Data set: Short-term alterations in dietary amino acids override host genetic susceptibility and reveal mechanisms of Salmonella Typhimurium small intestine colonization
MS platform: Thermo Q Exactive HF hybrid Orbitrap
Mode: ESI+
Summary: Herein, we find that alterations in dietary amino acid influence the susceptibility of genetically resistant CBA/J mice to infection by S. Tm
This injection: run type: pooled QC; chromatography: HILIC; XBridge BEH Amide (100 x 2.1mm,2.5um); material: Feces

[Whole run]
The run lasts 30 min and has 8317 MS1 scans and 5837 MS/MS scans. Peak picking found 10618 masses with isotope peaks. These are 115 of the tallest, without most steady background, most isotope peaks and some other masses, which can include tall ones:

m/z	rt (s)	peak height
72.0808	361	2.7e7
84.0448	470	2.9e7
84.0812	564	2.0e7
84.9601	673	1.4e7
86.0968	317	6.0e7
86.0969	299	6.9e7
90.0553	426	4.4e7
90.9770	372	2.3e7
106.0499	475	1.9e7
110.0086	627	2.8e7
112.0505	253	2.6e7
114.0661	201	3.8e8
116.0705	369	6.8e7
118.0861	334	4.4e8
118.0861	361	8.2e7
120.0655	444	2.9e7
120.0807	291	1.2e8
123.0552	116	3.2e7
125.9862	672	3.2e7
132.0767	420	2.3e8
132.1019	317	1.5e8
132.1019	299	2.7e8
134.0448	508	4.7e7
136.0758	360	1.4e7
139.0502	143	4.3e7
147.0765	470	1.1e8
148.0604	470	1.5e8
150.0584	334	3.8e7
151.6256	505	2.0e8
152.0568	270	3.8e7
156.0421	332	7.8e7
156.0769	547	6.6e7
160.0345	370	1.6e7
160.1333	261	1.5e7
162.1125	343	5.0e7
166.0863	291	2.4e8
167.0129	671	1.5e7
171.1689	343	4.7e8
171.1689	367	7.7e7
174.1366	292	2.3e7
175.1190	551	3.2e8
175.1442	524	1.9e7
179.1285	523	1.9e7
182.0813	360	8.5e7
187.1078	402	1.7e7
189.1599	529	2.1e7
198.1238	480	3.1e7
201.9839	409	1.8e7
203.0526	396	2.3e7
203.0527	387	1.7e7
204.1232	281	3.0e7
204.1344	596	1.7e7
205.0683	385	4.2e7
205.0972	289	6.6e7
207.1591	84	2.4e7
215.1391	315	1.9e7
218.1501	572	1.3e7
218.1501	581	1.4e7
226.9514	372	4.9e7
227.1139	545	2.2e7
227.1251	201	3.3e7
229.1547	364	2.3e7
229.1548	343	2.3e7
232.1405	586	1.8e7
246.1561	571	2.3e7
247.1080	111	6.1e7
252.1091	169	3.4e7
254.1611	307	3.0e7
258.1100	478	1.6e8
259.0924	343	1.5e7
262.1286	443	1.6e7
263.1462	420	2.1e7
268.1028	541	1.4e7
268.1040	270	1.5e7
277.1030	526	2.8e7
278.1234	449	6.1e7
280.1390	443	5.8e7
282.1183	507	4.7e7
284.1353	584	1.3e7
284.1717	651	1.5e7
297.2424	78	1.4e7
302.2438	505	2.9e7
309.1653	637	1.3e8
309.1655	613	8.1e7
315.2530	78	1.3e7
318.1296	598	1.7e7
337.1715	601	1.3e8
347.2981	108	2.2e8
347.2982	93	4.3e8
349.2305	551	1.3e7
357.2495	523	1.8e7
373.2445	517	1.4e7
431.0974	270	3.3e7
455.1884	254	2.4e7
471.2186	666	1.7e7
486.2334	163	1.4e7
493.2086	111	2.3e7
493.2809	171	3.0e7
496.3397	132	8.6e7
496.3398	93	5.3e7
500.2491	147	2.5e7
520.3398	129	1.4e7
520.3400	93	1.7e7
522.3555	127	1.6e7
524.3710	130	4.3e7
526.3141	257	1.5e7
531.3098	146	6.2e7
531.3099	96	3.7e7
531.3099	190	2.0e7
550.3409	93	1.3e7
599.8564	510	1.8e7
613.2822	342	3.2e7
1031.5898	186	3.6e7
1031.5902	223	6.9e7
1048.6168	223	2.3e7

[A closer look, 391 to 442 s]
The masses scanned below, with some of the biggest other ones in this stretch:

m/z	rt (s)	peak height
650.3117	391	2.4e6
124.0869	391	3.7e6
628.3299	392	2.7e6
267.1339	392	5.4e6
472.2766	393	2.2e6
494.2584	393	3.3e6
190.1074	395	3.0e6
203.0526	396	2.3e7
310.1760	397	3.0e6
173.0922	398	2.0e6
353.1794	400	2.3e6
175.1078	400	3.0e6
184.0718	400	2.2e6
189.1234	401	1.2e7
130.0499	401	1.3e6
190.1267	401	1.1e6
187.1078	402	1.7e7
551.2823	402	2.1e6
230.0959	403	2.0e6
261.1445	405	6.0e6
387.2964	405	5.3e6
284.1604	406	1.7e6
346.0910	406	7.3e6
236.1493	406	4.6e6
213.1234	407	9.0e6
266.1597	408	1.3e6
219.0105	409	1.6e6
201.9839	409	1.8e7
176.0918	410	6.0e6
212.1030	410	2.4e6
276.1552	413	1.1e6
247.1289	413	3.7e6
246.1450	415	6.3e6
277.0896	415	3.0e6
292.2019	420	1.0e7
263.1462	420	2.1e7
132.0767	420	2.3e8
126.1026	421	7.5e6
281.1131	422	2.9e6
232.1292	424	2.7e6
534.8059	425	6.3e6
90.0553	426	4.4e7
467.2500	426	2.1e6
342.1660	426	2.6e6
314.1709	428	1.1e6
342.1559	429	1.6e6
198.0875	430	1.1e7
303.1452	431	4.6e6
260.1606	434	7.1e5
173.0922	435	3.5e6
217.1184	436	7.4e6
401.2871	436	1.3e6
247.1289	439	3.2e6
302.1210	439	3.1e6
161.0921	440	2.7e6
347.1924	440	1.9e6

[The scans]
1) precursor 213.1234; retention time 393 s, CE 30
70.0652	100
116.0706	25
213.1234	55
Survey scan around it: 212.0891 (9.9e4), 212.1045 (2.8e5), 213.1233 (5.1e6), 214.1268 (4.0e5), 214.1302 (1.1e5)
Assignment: [M+H]+ of C10H16N2O3; a weak lead is Pro-Pro, O=C(O)C1CCCN1C(=O)C1CCCN1 or something close to it. (p = 0.68). Class: Carboxylic acids and derivatives.
Peak formulas, by exact mass:
  m/z 70.0652 C4H8N+ (C6H9NO3 lost)
  m/z 116.0706 C5H10NO2+ (C5H7NO lost)
  m/z 213.1234 C10H17N2O3+ (precursor)

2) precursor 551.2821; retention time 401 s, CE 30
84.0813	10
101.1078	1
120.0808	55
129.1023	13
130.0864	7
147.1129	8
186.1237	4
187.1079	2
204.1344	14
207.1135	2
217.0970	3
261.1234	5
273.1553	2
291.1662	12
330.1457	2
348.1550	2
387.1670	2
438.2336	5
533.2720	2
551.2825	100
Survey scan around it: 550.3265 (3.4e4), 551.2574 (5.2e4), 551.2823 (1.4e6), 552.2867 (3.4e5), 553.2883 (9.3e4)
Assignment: Ion C25H39N6O8+, likely [M+H]+ of C25H38N6O8; structure open. (p = 0.97). Class: Polypeptides.
Peak formulas, by exact mass:
  m/z 84.0813 C5H10N+
  m/z 120.0808 C8H10N+
  m/z 129.1023 C6H13N2O+
  m/z 130.0864 C6H12NO2+
  m/z 147.1129 C6H15N2O2+
  m/z 186.1237 C8H16N3O2+
  m/z 204.1344 C8H18N3O3+
  m/z 217.0970 C12H13N2O2+
  m/z 261.1234 C14H17N2O3+
  m/z 291.1662 C11H23N4O5+
  m/z 551.2825 C25H39N6O8+ (precursor)
Chance of each structure for C25H38N6O8 [M+H]+:
  CC(=O)NC(C)C(=O)NC(Cc1ccccc1)C(=O)NC(CO)C(=O)NCC(=O)NC(CCCCN)C(=O)O (in silico) 0.21
  other 0.79

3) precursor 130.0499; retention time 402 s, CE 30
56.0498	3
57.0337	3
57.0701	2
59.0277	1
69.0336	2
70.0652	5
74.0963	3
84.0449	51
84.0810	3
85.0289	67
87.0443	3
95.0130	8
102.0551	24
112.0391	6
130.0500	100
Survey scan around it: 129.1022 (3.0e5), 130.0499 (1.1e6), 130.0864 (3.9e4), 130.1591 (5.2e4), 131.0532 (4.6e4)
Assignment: Ion formula C5H8NO3+; adduct and structure open. Possibly formed in the source. (p = 0.99).
Peak formulas, by exact mass:
  m/z 56.0498 C3H6N+ (C2H2O3 lost)
  m/z 57.0337 C3H5O+ (C2H3NO2 lost)
  m/z 84.0449 C4H6NO+ (CH2O2 lost)
  m/z 85.0289 C4H5O2+ (CH3NO lost)
  m/z 87.0443 C4H7O2+ (HNCO lost)
  m/z 95.0130 C5H3O2+ (H2O + NH3 lost)
  m/z 102.0551 C4H8NO2+ (CO lost)
  m/z 112.0391 C5H6NO2+ (H2O lost)
  m/z 130.0500 C5H8NO3+ (precursor)

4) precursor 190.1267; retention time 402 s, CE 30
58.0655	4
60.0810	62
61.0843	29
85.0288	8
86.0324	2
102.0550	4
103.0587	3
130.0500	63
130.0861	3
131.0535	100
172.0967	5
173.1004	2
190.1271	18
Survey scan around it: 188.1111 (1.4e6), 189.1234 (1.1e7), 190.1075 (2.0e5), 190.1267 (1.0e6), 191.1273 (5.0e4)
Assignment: Mass differences fit C3H9N to 131.0535. Small ions: 60.0810 C3H10N+.

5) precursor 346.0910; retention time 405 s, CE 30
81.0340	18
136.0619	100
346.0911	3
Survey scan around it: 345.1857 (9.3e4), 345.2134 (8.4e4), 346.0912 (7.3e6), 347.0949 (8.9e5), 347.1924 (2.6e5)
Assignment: [M+H]+ of C11H16N5O6P; a weak lead is COP(=O)(O)OC1CC(n2cnc3c(N)ncnc32)OC1CO or something close to it. (p = 0.51).
Peak formulas, by exact mass:
  m/z 81.0340 C5H5O+
  m/z 136.0619 C5H6N5+
  m/z 346.0911 C11H17N5O6P+ (precursor)
Chance of each structure for C11H16N5O6P [M+H]+:
  COP(=O)(O)OC1CC(n2cnc3c(N)ncnc32)OC1CO 0.41
  COP(=O)(O)OCC1OC(n2cnc3c(N)ncnc32)CC1O 0.06
  other 0.53

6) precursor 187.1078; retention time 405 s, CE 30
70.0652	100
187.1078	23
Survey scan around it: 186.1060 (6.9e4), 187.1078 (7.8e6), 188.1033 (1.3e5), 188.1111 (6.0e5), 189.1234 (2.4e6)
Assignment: Tentative composition C8H15N2O3+. (p = 0.90). Class: Carboxylic acids and derivatives. This scan alone may not settle the call.
Peak formulas, by exact mass:
  m/z 70.0652 C4H8N+ (C4H7NO3 lost)
  m/z 187.1078 C8H15N2O3+ (precursor)
Chance of each structure for C8H14N2O3 [M+H]+:
  Alanyl-proline, CC(N)C(=O)N1CCCC1C(=O)O 0.25
  Methyl prolylglycinate, COC(=O)CNC(=O)C1CCCN1 0.04
  other 0.71

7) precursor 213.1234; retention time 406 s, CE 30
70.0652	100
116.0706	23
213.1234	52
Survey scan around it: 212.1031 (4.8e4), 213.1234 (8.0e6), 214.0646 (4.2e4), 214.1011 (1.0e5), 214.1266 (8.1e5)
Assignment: [M+H]+ of C10H16N2O3; a weak lead is Pro-Pro, O=C(O)C1CCCN1C(=O)C1CCCN1 or something close to it. (p = 0.68). Class: Carboxylic acids and derivatives.
Peak formulas, by exact mass:
  m/z 70.0652 C4H8N+ (C6H9NO3 lost)
  m/z 116.0706 C5H10NO2+ (C5H7NO lost)
  m/z 213.1234 C10H17N2O3+ (precursor)

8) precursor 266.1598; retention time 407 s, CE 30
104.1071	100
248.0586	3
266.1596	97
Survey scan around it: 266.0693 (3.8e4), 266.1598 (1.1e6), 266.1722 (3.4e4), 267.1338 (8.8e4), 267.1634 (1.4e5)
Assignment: Tentative composition C11H24NO6+. (p = 0.77).
Peak formulas, by exact mass:
  m/z 104.1071 C5H14NO+ (C6H10O5 lost)
  m/z 266.1596 C11H24NO6+ (precursor)

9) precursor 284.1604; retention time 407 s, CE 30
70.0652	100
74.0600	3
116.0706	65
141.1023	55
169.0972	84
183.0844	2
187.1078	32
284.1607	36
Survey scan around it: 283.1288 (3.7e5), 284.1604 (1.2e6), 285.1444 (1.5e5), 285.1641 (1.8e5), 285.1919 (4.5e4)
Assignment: Likely Pro-Ala-Pro, CC(NC(=O)C1CCCN1)C(=O)N1CCCC1C(=O)O or a close isomer (C13H21N3O4, [M+H]+). (p = 0.73).
Peak formulas, by exact mass:
  m/z 70.0652 C4H8N+
  m/z 116.0706 C5H10NO2+ (C8H12N2O2 lost)
  m/z 141.1023 C7H13N2O+ (C6H9NO3 lost)
  m/z 169.0972 C8H13N2O2+ (C5H9NO2 lost)
  m/z 187.1078 C8H15N2O3+ (C5H7NO lost)
  m/z 284.1607 C13H22N3O4+ (precursor)

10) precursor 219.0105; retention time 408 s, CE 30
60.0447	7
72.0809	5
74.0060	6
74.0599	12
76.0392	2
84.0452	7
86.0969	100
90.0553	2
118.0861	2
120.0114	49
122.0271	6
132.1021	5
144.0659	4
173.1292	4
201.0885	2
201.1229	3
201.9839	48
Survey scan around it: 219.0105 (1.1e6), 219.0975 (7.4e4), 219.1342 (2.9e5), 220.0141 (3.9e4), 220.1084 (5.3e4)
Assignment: Ion formula C3H11N2O5S2+; adduct and structure open. Another ion of the same compound would help confirm this. (p = 0.98).
Peak formulas, by exact mass:
  m/z 60.0447 C2H6NO+ (CH5NO4S2 lost)
  m/z 74.0060 C2H4NS+
  m/z 74.0599 C3H8NO+ (H3NO4S2 lost)
  m/z 120.0114 C3H6NO2S+
  m/z 122.0271 C3H8NO2S+ (H3NO3S lost)
  m/z 201.9839 C3H8NO5S2+ (NH3 lost)

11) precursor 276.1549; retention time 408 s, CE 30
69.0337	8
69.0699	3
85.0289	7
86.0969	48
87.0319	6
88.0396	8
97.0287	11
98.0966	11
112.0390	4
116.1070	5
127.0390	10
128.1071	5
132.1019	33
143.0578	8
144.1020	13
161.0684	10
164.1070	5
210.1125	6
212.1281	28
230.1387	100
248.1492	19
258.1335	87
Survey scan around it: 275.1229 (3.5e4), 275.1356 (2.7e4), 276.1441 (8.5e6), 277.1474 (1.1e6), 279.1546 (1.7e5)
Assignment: Small ions: 144.1020 C7H14NO2+, 132.1019 C6H14NO2+, 127.0390 C6H7O3+, 98.0966 C6H12N+, 97.0287 C5H5O2+, 88.0396 C3H6NO2+, 86.0969 C5H12N+, 85.0289 C4H5O2+, 69.0337 C4H5O+. Possible markers: 86.0969 (leucine or isoleucine immonium). The spectrum may be mixed.

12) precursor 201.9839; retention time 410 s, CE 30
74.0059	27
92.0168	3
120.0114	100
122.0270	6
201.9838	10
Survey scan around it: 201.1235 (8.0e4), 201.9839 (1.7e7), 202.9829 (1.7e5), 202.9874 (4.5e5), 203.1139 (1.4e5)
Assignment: Neutral formula C3H7NO5S2 ([M+H]+); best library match Cysteine-S-sulfate, SMILES NC(CSS(=O)(=O)O)C(=O)O. Belongs to Carboxylic acids and derivatives.
Peak formulas, by exact mass:
  m/z 74.0059 C2H4NS+ (CH4O5S lost)
  m/z 92.0168 C2H6NOS+ (CH2O4S lost)
  m/z 120.0114 C3H6NO2S+ (H2O3S lost)
  m/z 122.0270 C3H8NO2S+ (SO3 lost)
  m/z 201.9838 C3H8NO5S2+ (precursor)

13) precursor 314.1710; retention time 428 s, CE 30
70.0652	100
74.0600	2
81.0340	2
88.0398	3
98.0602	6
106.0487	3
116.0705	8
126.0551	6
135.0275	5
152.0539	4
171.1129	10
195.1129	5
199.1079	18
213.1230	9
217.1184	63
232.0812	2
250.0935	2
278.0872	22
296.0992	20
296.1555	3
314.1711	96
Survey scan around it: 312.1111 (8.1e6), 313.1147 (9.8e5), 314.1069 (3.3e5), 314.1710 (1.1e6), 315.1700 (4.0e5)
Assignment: [M+H]+ of C14H23N3O5; a weak lead is Pro-Pro-Thr, CC(O)C(NC(=O)C1CCCN1C(=O)C1CCCN1)C(=O)O or something close to it. (p = 0.65). Class: Polypeptides.
Peak formulas, by exact mass:
  m/z 70.0652 C4H8N+
  m/z 98.0602 C5H8NO+
  m/z 116.0705 C5H10NO2+ (C9H14N2O3 lost)
  m/z 126.0551 C6H8NO2+ (C8H16N2O3 lost)
  m/z 171.1129 C8H15N2O2+ (C6H9NO3 lost)
  m/z 195.1129 C10H15N2O2+ (C4H9NO3 lost)
  m/z 199.1079 C9H15N2O3+ (C5H9NO2 lost)
  m/z 213.1230 C10H17N2O3+ (C4H7NO2 lost)
  m/z 217.1184 C9H17N2O4+ (C5H7NO lost)
  m/z 314.1711 C14H24N3O5+ (precursor)

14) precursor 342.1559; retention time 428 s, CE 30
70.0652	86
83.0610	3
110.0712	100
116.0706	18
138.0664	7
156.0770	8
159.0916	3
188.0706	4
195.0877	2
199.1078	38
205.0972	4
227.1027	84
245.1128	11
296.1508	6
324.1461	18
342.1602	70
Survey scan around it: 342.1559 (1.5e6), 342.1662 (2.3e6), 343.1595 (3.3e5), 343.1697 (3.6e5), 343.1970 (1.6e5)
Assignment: Small ions: 156.0770 C6H10N3O2+, 138.0664 C6H8N3O+, 116.0706 C5H10NO2+, 110.0712 C5H8N3+, 70.0652 C4H8N+. Possible markers: 110.0712 (histidine immonium), 70.0652 (proline immonium). The spectrum may be mixed.

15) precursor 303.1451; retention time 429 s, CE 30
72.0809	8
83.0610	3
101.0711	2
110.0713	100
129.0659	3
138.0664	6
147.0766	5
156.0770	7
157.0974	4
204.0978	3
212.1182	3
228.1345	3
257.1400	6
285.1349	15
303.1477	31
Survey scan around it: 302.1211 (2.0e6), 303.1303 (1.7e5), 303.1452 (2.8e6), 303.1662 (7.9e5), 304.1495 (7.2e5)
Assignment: [M+H]+ of C15H18N4O3; a weak lead is Histidinyl-Phenylalanine, NC(Cc1cnc[nH]1)C(=O)NC(Cc1ccccc1)C(=O)O or something close to it. (p = 0.52). Class: Carboxylic acids and derivatives.
Peak formulas, by exact mass:
  m/z 72.0809 C4H10N+
  m/z 110.0713 C5H8N3+ (C10H11NO3 lost)
  m/z 138.0664 C6H8N3O+ (C9H11NO2 lost)
  m/z 147.0766 C5H11N2O3+ (C10H8N2 lost)
  m/z 156.0770 C6H10N3O2+ (C9H9NO lost)
  m/z 157.0974 C7H13N2O2+ (C8H6N2O lost)
  m/z 257.1400 C14H17N4O+ (CH2O2 lost)
  m/z 285.1349 C15H17N4O2+ (H2O lost)
  m/z 303.1477 C15H19N4O3+ (precursor)
Chance of each structure for C15H18N4O3 [M+H]+:
  Histidinyl-Phenylalanine, NC(Cc1cnc[nH]1)C(=O)NC(Cc1ccccc1)C(=O)O 0.34
  Phe-his, NC(Cc1ccccc1)C(=O)NC(Cc1cnc[nH]1)C(=O)O 0.05
  other 0.61

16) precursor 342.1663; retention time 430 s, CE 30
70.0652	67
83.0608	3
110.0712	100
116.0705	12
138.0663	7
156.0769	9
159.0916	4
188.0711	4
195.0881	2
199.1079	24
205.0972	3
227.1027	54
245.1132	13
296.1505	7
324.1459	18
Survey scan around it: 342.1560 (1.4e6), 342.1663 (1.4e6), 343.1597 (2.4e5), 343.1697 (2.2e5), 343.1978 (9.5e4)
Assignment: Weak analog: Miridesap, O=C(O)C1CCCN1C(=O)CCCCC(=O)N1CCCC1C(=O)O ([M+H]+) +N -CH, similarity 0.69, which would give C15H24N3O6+. Formula candidates: C15H24N3O6+, score 0.52. The first would be C15H23N3O6 as [M+H]+. If C15H24N3O6+: fragment formulas: 245.1132 C10H17N2O5+, 227.1027 C10H15N2O4+, 199.1079 C9H15N2O3+, 188.0711 C11H10NO2+, 156.0769 C6H10N3O2+, 138.0663 C6H8N3O+, 116.0705 C5H10NO2+, 110.0712 C5H8N3+, 70.0652 C4H8N+. The spectrum may be mixed.

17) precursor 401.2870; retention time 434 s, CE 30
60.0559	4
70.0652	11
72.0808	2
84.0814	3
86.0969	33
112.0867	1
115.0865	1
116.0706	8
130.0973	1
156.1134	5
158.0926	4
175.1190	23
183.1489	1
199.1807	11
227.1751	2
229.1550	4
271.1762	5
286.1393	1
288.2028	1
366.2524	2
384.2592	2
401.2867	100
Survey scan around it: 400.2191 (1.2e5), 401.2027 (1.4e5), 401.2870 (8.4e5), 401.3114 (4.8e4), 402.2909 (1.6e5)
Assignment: isoleucylleucylarginine, CCC(C)C(N)C(=O)NC(CC(C)C)C(=O)NC(CCCN=C(N)N)C(=O)O or a close isomer (C18H36N6O4, [M+H]+). (p = 0.97). Class: Polypeptides.
Peak formulas, by exact mass:
  m/z 70.0652 C4H8N+
  m/z 72.0808 C4H10N+
  m/z 84.0814 C5H10N+
  m/z 86.0969 C5H12N+
  m/z 115.0865 C5H11N2O+
  m/z 116.0706 C5H10NO2+
  m/z 130.0973 C5H12N3O+
  m/z 156.1134 C7H14N3O+
  m/z 158.0926 C6H12N3O2+
  m/z 175.1190 C6H15N4O2+
  m/z 183.1489 C10H19N2O+
  m/z 199.1807 C11H23N2O+
  m/z 227.1751 C12H23N2O2+ (C6H14N4O2 lost)
  m/z 229.1550 C11H21N2O3+ (C7H16N4O lost)
  m/z 271.1762 C12H23N4O3+ (C6H14N2O lost)
  m/z 288.2028 C12H26N5O3+ (C6H11NO lost)
  m/z 401.2867 C18H37N6O4+ (precursor)

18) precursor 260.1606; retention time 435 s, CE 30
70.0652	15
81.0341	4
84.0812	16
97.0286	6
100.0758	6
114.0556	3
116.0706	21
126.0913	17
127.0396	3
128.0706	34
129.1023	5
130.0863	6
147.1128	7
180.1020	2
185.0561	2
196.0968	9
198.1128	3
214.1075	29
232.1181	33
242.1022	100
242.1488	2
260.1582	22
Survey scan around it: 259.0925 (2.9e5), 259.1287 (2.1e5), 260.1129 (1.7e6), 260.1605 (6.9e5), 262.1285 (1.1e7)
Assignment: Tentative composition C11H22N3O4+. The call may need more than this one scan. The spectrum may be mixed.

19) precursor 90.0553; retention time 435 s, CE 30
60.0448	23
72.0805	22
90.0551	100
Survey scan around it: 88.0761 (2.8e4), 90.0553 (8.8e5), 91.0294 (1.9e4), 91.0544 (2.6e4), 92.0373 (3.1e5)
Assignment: Ion formula C3H8NO2+; adduct and structure open. Possibly formed in the source. (p = 0.98).
Peak formulas, by exact mass:
  m/z 60.0448 C2H6NO+ (CH2O lost)
  m/z 90.0551 C3H8NO2+ (precursor)

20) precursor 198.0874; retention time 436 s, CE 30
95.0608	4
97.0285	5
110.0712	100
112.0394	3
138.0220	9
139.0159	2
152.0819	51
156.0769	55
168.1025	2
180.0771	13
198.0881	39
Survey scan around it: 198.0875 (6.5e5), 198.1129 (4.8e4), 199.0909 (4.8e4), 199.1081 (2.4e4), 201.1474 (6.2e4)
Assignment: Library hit: N-Acetylhistidine; C8H11N3O3; [M+H]+; [nH]1cncc1CC(NC(C)=O)C(=O)O. (Organic acids and derivatives / Carboxylic acids and derivatives).
Peak formulas, by exact mass:
  m/z 95.0608 C5H7N2+ (C3H5NO3 lost)
  m/z 110.0712 C5H8N3+ histidine immonium
  m/z 152.0819 C7H10N3O+ (CH2O2 lost)
  m/z 156.0769 C6H10N3O2+ (C2H2O lost)
  m/z 180.0771 C8H10N3O2+ (H2O lost)
  m/z 198.0881 C8H12N3O3+ (precursor)

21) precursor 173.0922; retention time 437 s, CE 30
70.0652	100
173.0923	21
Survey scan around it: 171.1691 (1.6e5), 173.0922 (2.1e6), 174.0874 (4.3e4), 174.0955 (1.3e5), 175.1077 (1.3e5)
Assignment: [M+H]+ of C7H12N2O3; a weak lead is H-pro-gly-oh, O=C(O)CNC(=O)C1CCCN1 or something close to it. (p = 0.57). Class: Carboxylic acids and derivatives. This scan alone may not settle the call.
Peak formulas, by exact mass:
  m/z 70.0652 C4H8N+ (C3H5NO3 lost)
  m/z 173.0923 C7H13N2O3+ (precursor)

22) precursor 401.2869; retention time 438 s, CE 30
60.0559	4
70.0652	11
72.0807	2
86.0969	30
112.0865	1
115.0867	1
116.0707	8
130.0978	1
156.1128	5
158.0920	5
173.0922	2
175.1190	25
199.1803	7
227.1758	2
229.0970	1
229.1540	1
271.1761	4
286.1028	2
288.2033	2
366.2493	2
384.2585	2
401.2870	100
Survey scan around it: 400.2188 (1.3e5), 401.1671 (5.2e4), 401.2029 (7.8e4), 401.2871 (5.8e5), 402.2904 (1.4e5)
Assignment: isoleucylleucylarginine, CCC(C)C(N)C(=O)NC(CC(C)C)C(=O)NC(CCCN=C(N)N)C(=O)O or a close isomer (C18H36N6O4, [M+H]+). (p = 0.97). Class: Polypeptides.
Peak formulas, by exact mass:
  m/z 70.0652 C4H8N+
  m/z 72.0807 C4H10N+
  m/z 86.0969 C5H12N+
  m/z 112.0865 C5H10N3+
  m/z 115.0867 C5H11N2O+
  m/z 116.0707 C5H10NO2+
  m/z 130.0978 C5H12N3O+
  m/z 156.1128 C7H14N3O+
  m/z 158.0920 C6H12N3O2+
  m/z 173.0922 C7H13N2O3+
  m/z 175.1190 C6H15N4O2+
  m/z 199.1803 C11H23N2O+
  m/z 227.1758 C12H23N2O2+ (C6H14N4O2 lost)
  m/z 229.1540 C11H21N2O3+ (C7H16N4O lost)
  m/z 271.1761 C12H23N4O3+ (C6H14N2O lost)
  m/z 288.2033 C12H26N5O3+ (C6H11NO lost)
  m/z 366.2493 C18H32N5O3+ (H2O + NH3 lost)
  m/z 401.2870 C18H37N6O4+ (precursor)

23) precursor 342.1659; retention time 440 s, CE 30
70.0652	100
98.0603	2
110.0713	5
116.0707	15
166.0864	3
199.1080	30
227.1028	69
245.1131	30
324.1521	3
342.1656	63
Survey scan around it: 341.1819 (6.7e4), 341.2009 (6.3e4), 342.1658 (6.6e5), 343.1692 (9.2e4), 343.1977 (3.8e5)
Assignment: Likely Pro-Glu-Pro, O=C(O)CCC(NC(=O)C1CCCN1)C(=O)N1CCCC1C(=O)O or a close isomer (C15H23N3O6, [M+H]+). (p = 0.72). Class: Polypeptides.
Peak formulas, by exact mass:
  m/z 70.0652 C4H8N+
  m/z 110.0713 C5H8N3+
  m/z 116.0707 C5H10NO2+
  m/z 199.1080 C9H15N2O3+ (C6H9NO3 lost)
  m/z 227.1028 C10H15N2O4+ (C5H9NO2 lost)
  m/z 245.1131 C10H17N2O5+ (C5H7NO lost)
  m/z 342.1656 C15H24N3O6+ (precursor)

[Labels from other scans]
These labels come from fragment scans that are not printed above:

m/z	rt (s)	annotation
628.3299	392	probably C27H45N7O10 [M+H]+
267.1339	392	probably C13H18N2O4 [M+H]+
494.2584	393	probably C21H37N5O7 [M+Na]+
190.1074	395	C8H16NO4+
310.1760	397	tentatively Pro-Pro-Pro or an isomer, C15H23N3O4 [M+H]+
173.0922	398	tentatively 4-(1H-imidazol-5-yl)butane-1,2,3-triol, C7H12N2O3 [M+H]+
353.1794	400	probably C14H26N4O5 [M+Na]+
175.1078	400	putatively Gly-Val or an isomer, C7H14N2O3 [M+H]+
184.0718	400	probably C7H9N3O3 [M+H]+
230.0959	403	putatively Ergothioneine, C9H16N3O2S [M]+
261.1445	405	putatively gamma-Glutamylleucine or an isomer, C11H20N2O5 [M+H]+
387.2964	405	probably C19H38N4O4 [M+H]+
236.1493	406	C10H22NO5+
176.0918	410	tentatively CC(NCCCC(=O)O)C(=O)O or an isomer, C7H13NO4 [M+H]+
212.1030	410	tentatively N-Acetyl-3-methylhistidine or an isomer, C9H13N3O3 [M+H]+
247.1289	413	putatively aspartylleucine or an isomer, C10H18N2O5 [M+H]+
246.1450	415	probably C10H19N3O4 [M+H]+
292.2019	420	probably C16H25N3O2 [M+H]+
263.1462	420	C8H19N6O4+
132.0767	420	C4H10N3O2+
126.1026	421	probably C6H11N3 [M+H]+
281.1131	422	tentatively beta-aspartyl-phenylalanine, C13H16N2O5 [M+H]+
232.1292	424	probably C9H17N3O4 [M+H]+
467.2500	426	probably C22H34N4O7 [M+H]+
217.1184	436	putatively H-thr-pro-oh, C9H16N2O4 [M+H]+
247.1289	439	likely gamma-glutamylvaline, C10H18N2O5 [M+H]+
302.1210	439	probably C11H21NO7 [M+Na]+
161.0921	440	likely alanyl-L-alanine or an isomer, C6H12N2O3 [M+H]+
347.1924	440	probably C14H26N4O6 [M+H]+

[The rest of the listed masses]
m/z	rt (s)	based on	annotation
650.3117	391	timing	probably [M+Na]+ of the molecule that gives 628.3299 (C27H45N7O10)
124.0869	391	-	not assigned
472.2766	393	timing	probably [M+H]+ of the molecule that gives 494.2584 (C21H37N5O7)
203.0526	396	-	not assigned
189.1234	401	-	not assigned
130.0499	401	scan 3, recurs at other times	C5H8NO3+ (perhaps background, or a peak's tail)
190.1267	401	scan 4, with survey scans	probably an isotope peak of 189.1234
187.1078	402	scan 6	tentatively C8H15N2O3+
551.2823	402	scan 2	probably C25H38N6O8 [M+H]+
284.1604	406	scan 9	likely Pro-Ala-Pro or an isomer, C13H21N3O4 [M+H]+
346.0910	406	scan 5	tentatively COP(=O)(O)OC1CC(n2cnc3c(N)ncnc32)OC1CO or an isomer, C11H16N5O6P [M+H]+
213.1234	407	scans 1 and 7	tentatively Pro-Pro or an isomer, C10H16N2O3 [M+H]+
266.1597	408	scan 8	tentatively C11H24NO6+
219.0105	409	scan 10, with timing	probably [M+NH4]+ of the molecule that gives 201.9839 (putatively Cysteine-S-sulfate)
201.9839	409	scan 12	putatively Cysteine-S-sulfate, C3H7NO5S2 [M+H]+
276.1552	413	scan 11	not assigned
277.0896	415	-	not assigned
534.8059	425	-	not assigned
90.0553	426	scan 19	probably C3H8NO2+
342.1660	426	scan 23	likely Pro-Glu-Pro or an isomer, C15H23N3O6 [M+H]+
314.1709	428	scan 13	tentatively Pro-Pro-Thr or an isomer, C14H23N3O5 [M+H]+
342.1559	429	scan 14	not assigned
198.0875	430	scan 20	putatively N-Acetylhistidine, C8H11N3O3 [M+H]+
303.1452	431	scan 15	tentatively Histidinyl-Phenylalanine or an isomer, C15H18N4O3 [M+H]+
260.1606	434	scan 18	tentatively C11H22N3O4+ (the spectrum may be mixed)
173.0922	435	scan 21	tentatively H-pro-gly-oh or an isomer, C7H12N2O3 [M+H]+
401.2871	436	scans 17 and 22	isoleucylleucylarginine or an isomer, C18H36N6O4 [M+H]+

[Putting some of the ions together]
- At 392 s, 2 masses probably come from one molecule, C27H45N7O10: 628.3299 [M+H]+ and 650.3117 [M+Na]+.
- At 393 s, 2 masses probably come from one molecule, C21H37N5O7: 494.2584 [M+Na]+ and 472.2766 [M+H]+.
- At 409 s, 2 masses probably come from one molecule, putatively Cysteine-S-sulfate (C3H7NO5S2): 201.9839 [M+H]+ and 219.0105 [M+NH4]+.